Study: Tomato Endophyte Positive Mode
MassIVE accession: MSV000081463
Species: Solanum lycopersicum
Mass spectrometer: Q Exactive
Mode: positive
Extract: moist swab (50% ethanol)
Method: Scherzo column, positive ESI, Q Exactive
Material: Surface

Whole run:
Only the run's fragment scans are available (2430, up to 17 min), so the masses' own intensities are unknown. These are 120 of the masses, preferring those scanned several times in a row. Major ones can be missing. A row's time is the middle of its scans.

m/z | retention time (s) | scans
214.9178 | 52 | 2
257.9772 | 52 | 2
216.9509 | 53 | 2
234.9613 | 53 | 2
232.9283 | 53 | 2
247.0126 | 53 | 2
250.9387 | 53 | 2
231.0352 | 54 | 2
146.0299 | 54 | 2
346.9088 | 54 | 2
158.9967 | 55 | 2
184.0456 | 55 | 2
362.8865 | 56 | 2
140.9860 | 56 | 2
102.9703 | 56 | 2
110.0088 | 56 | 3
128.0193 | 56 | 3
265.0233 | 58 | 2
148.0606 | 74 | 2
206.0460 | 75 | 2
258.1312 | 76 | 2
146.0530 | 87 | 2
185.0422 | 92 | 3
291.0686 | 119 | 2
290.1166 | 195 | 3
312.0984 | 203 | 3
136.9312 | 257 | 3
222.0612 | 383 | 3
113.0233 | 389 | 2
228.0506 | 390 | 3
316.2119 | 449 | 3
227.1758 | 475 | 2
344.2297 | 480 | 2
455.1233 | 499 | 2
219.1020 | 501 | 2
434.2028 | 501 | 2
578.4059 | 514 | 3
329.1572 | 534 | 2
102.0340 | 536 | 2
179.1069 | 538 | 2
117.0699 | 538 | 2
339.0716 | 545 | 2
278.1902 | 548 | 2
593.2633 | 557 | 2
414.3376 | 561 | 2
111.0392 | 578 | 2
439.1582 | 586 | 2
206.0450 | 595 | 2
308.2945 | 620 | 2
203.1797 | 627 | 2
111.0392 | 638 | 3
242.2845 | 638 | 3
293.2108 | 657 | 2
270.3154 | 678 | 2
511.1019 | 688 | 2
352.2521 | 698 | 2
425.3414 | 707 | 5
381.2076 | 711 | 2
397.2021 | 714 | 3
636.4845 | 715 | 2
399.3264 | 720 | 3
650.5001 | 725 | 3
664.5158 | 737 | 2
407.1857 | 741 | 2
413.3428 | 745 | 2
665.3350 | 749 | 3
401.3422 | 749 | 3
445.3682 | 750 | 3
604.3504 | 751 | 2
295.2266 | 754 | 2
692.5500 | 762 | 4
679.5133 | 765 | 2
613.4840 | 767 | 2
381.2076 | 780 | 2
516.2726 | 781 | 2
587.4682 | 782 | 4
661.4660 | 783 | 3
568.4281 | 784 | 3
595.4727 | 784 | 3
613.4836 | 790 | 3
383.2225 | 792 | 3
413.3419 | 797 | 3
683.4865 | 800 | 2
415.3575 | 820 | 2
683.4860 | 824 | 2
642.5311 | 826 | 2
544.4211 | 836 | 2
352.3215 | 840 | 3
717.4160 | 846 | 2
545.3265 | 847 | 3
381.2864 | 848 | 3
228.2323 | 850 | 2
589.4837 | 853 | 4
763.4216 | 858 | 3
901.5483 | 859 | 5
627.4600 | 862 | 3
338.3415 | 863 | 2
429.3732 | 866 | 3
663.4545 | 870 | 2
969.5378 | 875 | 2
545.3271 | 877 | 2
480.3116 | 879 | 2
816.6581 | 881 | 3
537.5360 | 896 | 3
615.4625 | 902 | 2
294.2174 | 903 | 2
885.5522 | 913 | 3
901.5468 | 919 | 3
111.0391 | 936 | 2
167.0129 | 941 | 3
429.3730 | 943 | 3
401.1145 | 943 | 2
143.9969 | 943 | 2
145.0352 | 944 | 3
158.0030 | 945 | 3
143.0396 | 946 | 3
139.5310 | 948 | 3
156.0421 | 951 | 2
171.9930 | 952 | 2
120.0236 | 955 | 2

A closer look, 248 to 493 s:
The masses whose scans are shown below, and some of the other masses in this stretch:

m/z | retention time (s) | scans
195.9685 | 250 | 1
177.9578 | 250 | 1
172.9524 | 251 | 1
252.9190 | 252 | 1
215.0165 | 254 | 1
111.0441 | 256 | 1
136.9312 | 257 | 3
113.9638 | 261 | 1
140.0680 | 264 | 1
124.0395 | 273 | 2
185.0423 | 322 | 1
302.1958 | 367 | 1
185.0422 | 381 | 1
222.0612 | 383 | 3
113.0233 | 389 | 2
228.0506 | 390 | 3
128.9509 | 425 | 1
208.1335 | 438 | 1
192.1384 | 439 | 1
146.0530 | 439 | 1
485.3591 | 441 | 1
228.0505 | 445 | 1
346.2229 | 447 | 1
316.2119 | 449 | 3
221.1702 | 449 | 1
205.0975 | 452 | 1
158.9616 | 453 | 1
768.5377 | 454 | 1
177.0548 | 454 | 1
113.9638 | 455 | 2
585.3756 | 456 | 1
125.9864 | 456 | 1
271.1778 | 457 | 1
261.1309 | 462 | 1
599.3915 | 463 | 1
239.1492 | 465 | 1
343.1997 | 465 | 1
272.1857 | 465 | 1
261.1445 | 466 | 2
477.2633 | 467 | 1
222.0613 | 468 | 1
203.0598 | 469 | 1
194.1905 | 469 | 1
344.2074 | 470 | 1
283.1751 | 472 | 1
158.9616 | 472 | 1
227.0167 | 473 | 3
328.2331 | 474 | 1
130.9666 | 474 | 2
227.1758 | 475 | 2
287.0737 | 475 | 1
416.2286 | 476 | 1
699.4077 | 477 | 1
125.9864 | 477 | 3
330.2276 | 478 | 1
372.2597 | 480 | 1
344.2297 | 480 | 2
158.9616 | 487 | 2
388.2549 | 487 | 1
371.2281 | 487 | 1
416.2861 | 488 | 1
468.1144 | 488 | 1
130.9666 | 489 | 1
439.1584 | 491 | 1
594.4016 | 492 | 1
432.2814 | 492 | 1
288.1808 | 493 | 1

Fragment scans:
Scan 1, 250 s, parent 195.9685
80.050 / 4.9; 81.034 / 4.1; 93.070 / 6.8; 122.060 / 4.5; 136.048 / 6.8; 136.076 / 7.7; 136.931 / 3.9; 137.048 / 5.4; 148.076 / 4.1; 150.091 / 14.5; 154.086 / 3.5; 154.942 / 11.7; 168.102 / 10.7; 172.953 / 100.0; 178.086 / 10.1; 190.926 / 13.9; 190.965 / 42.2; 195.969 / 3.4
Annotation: Reads as inorganic or metal-containing ion. This scan alone may not settle the call. Estimated probability 0.78.

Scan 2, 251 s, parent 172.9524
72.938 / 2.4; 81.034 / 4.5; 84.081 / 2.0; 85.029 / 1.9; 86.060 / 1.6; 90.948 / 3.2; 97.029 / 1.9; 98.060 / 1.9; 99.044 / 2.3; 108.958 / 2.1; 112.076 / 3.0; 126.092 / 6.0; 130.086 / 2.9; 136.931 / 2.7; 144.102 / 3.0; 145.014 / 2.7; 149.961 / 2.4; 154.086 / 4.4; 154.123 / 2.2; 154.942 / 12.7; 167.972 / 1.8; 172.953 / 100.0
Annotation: Likely iron adduct ion: FeC2H3N3O3+. This scan alone may not settle the call. Estimated probability 0.86.

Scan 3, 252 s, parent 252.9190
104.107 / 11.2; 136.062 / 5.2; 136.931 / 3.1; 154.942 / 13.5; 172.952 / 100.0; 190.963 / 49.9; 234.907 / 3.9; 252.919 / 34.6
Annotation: Reads as inorganic or metal-containing ion. Estimated probability 0.80.

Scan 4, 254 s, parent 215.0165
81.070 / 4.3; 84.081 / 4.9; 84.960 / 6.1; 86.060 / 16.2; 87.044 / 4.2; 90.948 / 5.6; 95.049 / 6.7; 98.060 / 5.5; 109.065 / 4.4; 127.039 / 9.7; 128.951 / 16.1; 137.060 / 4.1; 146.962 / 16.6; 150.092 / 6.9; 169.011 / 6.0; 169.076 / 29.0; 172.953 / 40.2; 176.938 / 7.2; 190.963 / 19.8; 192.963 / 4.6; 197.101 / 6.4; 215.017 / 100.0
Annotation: Mass differences fit CH2O2 to 169.011. Fragments with one fitting formula: 87.044 C4H7O2+.

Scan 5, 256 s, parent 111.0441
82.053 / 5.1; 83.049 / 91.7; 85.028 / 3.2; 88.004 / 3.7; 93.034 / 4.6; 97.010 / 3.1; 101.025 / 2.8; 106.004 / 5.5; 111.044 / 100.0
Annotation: Likely formula C6H6O2 ([M+H]+, ion C6H7O2+). Estimated probability 0.82.
Fragment ions:
83.049 C5H7O+
93.034 C6H5O+
111.044 C6H7O2+ precursor
Possible structures for C6H6O2 [M+H]+ (probability):
Hydroquinone, Oc1ccc(O)cc1 (0.09)
Resorcinol, Oc1cccc(O)c1 (0.06)
Catechol, Oc1ccccc1O (0.06)
5-Methylfurfural, Cc1ccc(C=O)o1 (0.04)
something else (0.75)

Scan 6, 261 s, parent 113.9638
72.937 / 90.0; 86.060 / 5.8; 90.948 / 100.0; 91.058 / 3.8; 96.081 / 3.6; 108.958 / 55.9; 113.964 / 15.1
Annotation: Likely iron adduct ion: FeC2H4NO+. Estimated probability 0.97.

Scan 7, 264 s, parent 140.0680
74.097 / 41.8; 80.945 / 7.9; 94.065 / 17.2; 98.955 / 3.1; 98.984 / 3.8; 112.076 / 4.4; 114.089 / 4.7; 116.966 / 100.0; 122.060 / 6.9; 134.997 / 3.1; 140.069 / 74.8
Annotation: Reads as inorganic or metal-containing ion. This scan alone may not settle the call. Estimated probability 0.78.

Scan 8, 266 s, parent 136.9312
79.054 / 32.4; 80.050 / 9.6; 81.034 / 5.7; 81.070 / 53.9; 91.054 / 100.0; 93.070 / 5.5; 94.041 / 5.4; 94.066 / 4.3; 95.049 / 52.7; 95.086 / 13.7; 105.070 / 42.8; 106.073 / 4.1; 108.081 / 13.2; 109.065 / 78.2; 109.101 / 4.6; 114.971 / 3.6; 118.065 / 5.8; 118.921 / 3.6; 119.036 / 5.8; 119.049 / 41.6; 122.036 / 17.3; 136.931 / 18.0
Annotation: Unassigned.

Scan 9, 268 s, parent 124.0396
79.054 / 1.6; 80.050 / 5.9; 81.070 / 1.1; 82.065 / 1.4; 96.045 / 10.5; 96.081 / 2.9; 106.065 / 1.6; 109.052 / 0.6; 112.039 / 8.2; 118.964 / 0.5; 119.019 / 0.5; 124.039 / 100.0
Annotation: Mass differences fit CO to 96.045, CO2 to 80.050. Candidate ion formulas, none certain: C6H6NO2+ 0.88. Under C6H6NO2+: fragment formulas: 96.045 C5H6NO+, 80.050 C5H6N+.

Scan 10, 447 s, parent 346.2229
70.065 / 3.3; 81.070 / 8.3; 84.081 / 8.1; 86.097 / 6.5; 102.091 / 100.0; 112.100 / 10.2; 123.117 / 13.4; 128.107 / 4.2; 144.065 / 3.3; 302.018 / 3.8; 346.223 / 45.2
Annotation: Likely formula C17H31NO6 ([M+H]+, ion C17H32NO6+). Estimated probability 0.97.
Fragment ions:
81.070 C6H9+
84.081 C5H10N+
86.097 C5H12N+
102.091 C5H12NO+
123.117 C9H15+
128.107 C7H14NO+
346.223 C17H32NO6+ precursor
Possible structures for C17H31NO6 [M+H]+ (probability):
CC1(C)CC(OC(=O)CCC(=O)OCCO)CC(C)(C)N1CCO (in silico) (0.16)
CC1(C)CC(OCCOC(=O)CCC(=O)O)CC(C)(C)N1CCO (in silico) (0.05)
something else (0.79)

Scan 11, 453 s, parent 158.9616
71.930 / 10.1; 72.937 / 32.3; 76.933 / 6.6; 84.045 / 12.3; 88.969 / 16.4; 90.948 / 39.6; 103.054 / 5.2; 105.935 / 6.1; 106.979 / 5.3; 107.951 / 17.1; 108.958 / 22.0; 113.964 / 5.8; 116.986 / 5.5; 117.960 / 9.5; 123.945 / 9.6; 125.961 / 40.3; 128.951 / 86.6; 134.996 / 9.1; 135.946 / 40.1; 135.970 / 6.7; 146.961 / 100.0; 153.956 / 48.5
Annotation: Reads as salt cluster ion. Estimated probability 0.80.

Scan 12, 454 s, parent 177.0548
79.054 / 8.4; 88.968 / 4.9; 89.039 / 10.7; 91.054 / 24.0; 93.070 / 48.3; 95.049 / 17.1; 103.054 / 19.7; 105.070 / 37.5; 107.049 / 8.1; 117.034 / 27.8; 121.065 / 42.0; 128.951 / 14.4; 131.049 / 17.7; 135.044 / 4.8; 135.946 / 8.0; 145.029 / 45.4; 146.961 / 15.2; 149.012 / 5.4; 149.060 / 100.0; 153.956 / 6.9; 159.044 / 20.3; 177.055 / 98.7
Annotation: Ion formula C10H9O3+; adduct and structure open. Estimated probability 1.00.
Fragment ions:
79.054 C6H7+
89.039 C7H5+
91.054 C7H7+
93.070 C7H9+
95.049 C6H7O+
103.054 C8H7+
105.070 C8H9+
107.049 C7H7O+
117.034 C8H5O+
121.065 C8H9O+
131.049 C9H7O+
135.044 C8H7O2+
145.029 C9H5O2+
149.060 C9H9O2+
159.044 C10H7O2+
177.055 C10H9O3+ precursor

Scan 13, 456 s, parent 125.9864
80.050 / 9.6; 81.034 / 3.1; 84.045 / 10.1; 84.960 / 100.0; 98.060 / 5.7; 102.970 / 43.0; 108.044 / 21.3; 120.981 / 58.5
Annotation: Likely calcium adduct ion: CaC3H4NO2+. Estimated probability 0.65.

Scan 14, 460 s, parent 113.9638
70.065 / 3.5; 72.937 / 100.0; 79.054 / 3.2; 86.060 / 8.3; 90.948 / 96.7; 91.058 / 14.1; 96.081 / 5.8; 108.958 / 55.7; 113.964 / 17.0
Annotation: Likely iron adduct ion: FeC2H4NO+. Estimated probability 0.97.

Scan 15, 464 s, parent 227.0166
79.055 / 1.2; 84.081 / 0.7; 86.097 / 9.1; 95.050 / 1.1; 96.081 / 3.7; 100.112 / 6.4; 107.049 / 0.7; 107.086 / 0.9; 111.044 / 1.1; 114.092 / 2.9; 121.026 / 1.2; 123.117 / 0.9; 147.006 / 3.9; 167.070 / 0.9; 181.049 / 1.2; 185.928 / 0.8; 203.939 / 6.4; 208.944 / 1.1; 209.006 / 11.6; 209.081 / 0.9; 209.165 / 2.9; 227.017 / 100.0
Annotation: Mass differences fit H2O to 209.006.

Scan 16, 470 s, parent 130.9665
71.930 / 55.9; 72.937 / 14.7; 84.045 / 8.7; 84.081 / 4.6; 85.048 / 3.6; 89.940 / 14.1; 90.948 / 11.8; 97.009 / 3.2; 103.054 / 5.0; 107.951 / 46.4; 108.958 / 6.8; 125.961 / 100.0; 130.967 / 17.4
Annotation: Reads as inorganic or metal-containing ion. Estimated probability 0.80.

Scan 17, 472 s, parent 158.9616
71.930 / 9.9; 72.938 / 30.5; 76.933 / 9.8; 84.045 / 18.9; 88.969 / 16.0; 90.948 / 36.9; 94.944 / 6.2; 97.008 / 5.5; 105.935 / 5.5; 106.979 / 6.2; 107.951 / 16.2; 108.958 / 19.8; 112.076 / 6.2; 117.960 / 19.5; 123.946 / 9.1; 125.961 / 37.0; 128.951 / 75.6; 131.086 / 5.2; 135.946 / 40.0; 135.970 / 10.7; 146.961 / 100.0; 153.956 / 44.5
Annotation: Reads as salt cluster ion. Estimated probability 0.80.

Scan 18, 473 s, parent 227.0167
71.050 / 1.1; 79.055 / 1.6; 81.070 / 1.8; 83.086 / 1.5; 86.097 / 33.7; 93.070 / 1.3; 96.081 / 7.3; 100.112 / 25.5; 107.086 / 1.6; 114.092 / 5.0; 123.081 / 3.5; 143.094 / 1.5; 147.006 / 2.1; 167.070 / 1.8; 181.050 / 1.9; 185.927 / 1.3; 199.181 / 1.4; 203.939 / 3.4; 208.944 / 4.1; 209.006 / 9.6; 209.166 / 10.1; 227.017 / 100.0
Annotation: Tentative composition C8H4N4NaO3+. This ion alone may not settle the call.

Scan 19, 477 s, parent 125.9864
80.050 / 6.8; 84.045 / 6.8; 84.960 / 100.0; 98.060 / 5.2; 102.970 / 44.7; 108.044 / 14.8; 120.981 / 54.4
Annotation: Likely calcium adduct ion: CaC3H4NO2+. Estimated probability 0.65.

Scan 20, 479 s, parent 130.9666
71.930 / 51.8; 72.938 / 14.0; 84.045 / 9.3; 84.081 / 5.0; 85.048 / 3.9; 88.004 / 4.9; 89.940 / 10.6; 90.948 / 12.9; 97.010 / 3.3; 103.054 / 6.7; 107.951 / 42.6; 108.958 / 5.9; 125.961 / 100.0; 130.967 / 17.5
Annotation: Reads as inorganic or metal-containing ion. Estimated probability 0.80.

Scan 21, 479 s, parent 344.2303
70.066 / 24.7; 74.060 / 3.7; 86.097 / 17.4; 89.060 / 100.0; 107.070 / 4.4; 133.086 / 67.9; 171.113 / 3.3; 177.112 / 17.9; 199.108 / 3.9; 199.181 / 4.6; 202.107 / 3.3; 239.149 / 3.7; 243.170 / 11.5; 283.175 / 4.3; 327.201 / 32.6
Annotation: Ion formula C14H34NO8+; adduct and structure open. Estimated probability 1.00. Class: Organooxygen compounds.
Fragment ions:
89.060 C4H9O2+
107.070 C4H11O3+
133.086 C6H13O3+
177.112 C8H17O4+
283.175 C12H27O7+
327.201 C14H31O8+

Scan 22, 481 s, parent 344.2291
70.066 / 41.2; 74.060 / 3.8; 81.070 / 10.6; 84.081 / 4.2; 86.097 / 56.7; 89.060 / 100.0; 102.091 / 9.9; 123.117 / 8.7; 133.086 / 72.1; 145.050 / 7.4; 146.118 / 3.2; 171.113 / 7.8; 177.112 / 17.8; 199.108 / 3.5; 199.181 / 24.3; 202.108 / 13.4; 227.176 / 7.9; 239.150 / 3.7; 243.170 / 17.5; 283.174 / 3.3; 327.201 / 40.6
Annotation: Ion formula C14H34NO8+; adduct and structure open. Estimated probability 1.00. Class: Organooxygen compounds.
Fragment ions:
81.070 C6H9+
89.060 C4H9O2+
123.117 C9H15+
133.086 C6H13O3+
145.050 C6H9O4+
177.112 C8H17O4+
327.201 C14H31O8+

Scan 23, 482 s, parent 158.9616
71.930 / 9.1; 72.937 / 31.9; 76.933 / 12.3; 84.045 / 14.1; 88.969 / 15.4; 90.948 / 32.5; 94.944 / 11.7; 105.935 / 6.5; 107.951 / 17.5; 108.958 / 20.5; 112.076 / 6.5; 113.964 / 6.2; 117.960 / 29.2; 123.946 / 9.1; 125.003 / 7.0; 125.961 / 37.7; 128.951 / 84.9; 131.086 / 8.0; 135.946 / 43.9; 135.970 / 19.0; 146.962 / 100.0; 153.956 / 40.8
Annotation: Reads as salt cluster ion. Estimated probability 0.80.

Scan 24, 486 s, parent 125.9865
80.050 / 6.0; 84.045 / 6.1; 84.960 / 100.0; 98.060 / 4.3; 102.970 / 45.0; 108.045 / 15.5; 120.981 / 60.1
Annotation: Likely calcium adduct ion: CaC3H4NO2+. Estimated probability 0.65.

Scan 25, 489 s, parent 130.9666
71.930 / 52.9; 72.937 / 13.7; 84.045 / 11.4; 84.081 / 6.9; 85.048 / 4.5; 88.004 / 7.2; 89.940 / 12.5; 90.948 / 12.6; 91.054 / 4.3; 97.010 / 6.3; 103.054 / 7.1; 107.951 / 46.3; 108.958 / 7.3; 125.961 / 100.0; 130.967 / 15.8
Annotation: Reads as inorganic or metal-containing ion. Estimated probability 0.80.

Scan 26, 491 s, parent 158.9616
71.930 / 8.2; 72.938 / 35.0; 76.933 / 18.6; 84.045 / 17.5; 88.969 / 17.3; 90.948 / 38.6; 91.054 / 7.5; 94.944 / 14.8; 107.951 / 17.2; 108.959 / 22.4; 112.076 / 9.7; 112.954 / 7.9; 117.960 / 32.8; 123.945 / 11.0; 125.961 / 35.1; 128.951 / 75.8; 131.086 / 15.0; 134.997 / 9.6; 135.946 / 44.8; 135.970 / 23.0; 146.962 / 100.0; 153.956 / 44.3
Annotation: Reads as salt cluster ion. Estimated probability 0.80.

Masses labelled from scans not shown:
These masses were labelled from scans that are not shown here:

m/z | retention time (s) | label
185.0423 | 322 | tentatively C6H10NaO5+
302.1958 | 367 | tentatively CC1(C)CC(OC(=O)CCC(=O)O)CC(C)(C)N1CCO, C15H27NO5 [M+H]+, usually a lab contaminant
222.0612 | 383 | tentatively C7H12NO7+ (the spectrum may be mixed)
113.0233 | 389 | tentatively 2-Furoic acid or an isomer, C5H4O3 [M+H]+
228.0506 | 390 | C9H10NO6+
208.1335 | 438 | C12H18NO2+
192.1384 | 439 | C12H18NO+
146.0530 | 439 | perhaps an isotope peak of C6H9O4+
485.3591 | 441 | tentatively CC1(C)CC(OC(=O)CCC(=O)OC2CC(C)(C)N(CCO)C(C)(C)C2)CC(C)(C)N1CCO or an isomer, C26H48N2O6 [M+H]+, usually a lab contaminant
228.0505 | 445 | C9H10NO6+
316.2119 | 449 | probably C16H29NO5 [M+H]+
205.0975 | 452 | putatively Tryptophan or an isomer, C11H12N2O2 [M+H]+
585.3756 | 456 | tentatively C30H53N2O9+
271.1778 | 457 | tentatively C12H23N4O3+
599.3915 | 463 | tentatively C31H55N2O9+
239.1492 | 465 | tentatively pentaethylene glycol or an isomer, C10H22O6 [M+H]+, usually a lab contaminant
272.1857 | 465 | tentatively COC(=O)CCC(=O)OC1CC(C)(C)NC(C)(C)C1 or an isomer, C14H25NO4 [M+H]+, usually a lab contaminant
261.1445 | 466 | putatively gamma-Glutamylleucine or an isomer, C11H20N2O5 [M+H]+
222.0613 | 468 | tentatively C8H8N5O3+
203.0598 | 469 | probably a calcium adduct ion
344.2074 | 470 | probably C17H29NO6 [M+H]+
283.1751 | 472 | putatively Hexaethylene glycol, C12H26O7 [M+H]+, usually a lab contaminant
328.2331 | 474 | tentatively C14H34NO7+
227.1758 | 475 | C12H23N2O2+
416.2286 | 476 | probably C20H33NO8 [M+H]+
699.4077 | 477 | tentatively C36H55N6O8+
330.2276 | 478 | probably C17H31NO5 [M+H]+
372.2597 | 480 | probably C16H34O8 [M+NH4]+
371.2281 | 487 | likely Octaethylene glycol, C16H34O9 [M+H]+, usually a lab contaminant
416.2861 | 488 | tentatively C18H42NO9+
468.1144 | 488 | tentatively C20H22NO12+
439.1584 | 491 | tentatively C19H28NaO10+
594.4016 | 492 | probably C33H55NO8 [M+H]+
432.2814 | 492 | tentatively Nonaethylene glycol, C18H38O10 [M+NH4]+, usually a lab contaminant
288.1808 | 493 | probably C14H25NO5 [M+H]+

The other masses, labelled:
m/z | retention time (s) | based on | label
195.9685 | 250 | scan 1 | probably an inorganic or metal-containing ion
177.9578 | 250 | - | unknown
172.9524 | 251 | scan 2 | probably an iron adduct ion
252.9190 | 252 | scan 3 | probably an inorganic or metal-containing ion
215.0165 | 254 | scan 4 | unknown
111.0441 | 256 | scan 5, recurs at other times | probably C6H6O2 [M+H]+ (perhaps background, or a peak's tail)
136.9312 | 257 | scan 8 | unknown
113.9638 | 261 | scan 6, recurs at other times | probably an iron adduct ion (perhaps background, or a peak's tail)
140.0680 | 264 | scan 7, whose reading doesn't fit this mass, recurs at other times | unknown (perhaps background, or a peak's tail)
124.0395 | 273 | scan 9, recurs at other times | unknown (perhaps background, or a peak's tail)
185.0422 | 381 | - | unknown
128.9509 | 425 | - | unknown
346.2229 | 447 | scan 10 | probably C17H31NO6 [M+H]+
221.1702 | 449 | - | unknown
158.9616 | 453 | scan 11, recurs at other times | probably a salt cluster ion (perhaps background, or a peak's tail)
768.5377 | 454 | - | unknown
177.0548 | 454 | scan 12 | C10H9O3+
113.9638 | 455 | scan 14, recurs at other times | probably an iron adduct ion (perhaps background, or a peak's tail)
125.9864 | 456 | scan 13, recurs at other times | probably a calcium adduct ion (perhaps background, or a peak's tail)
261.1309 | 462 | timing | probably [M+Na]+ of the molecule that gives 239.1492 (tentatively pentaethylene glycol or an isomer), usually a lab contaminant
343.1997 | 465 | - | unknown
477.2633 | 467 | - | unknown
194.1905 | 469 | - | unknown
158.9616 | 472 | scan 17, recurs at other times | probably a salt cluster ion (perhaps background, or a peak's tail)
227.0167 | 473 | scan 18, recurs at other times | tentatively C8H4N4NaO3+ (perhaps background, or a peak's tail)
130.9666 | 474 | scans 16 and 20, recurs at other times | probably an inorganic or metal-containing ion (perhaps background, or a peak's tail)
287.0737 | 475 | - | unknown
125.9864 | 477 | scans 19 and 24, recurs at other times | probably a calcium adduct ion (perhaps background, or a peak's tail)
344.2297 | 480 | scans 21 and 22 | C14H34NO8+
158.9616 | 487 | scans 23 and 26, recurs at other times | probably a salt cluster ion (perhaps background, or a peak's tail)
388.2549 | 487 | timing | probably [M+NH4]+ of the molecule that gives 371.2281 (likely Octaethylene glycol), usually a lab contaminant
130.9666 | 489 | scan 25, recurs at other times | probably an inorganic or metal-containing ion (perhaps background, or a peak's tail)

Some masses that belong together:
- At 465 s, 2 masses probably come from one molecule, tentatively pentaethylene glycol or an isomer (C10H22O6), usually a lab contaminant: 239.1492 [M+H]+ and 261.1309 [M+Na]+.
- At 487 s, 2 masses probably come from one molecule, likely Octaethylene glycol (C16H34O9), usually a lab contaminant: 371.2281 [M+H]+ and 388.2549 [M+NH4]+.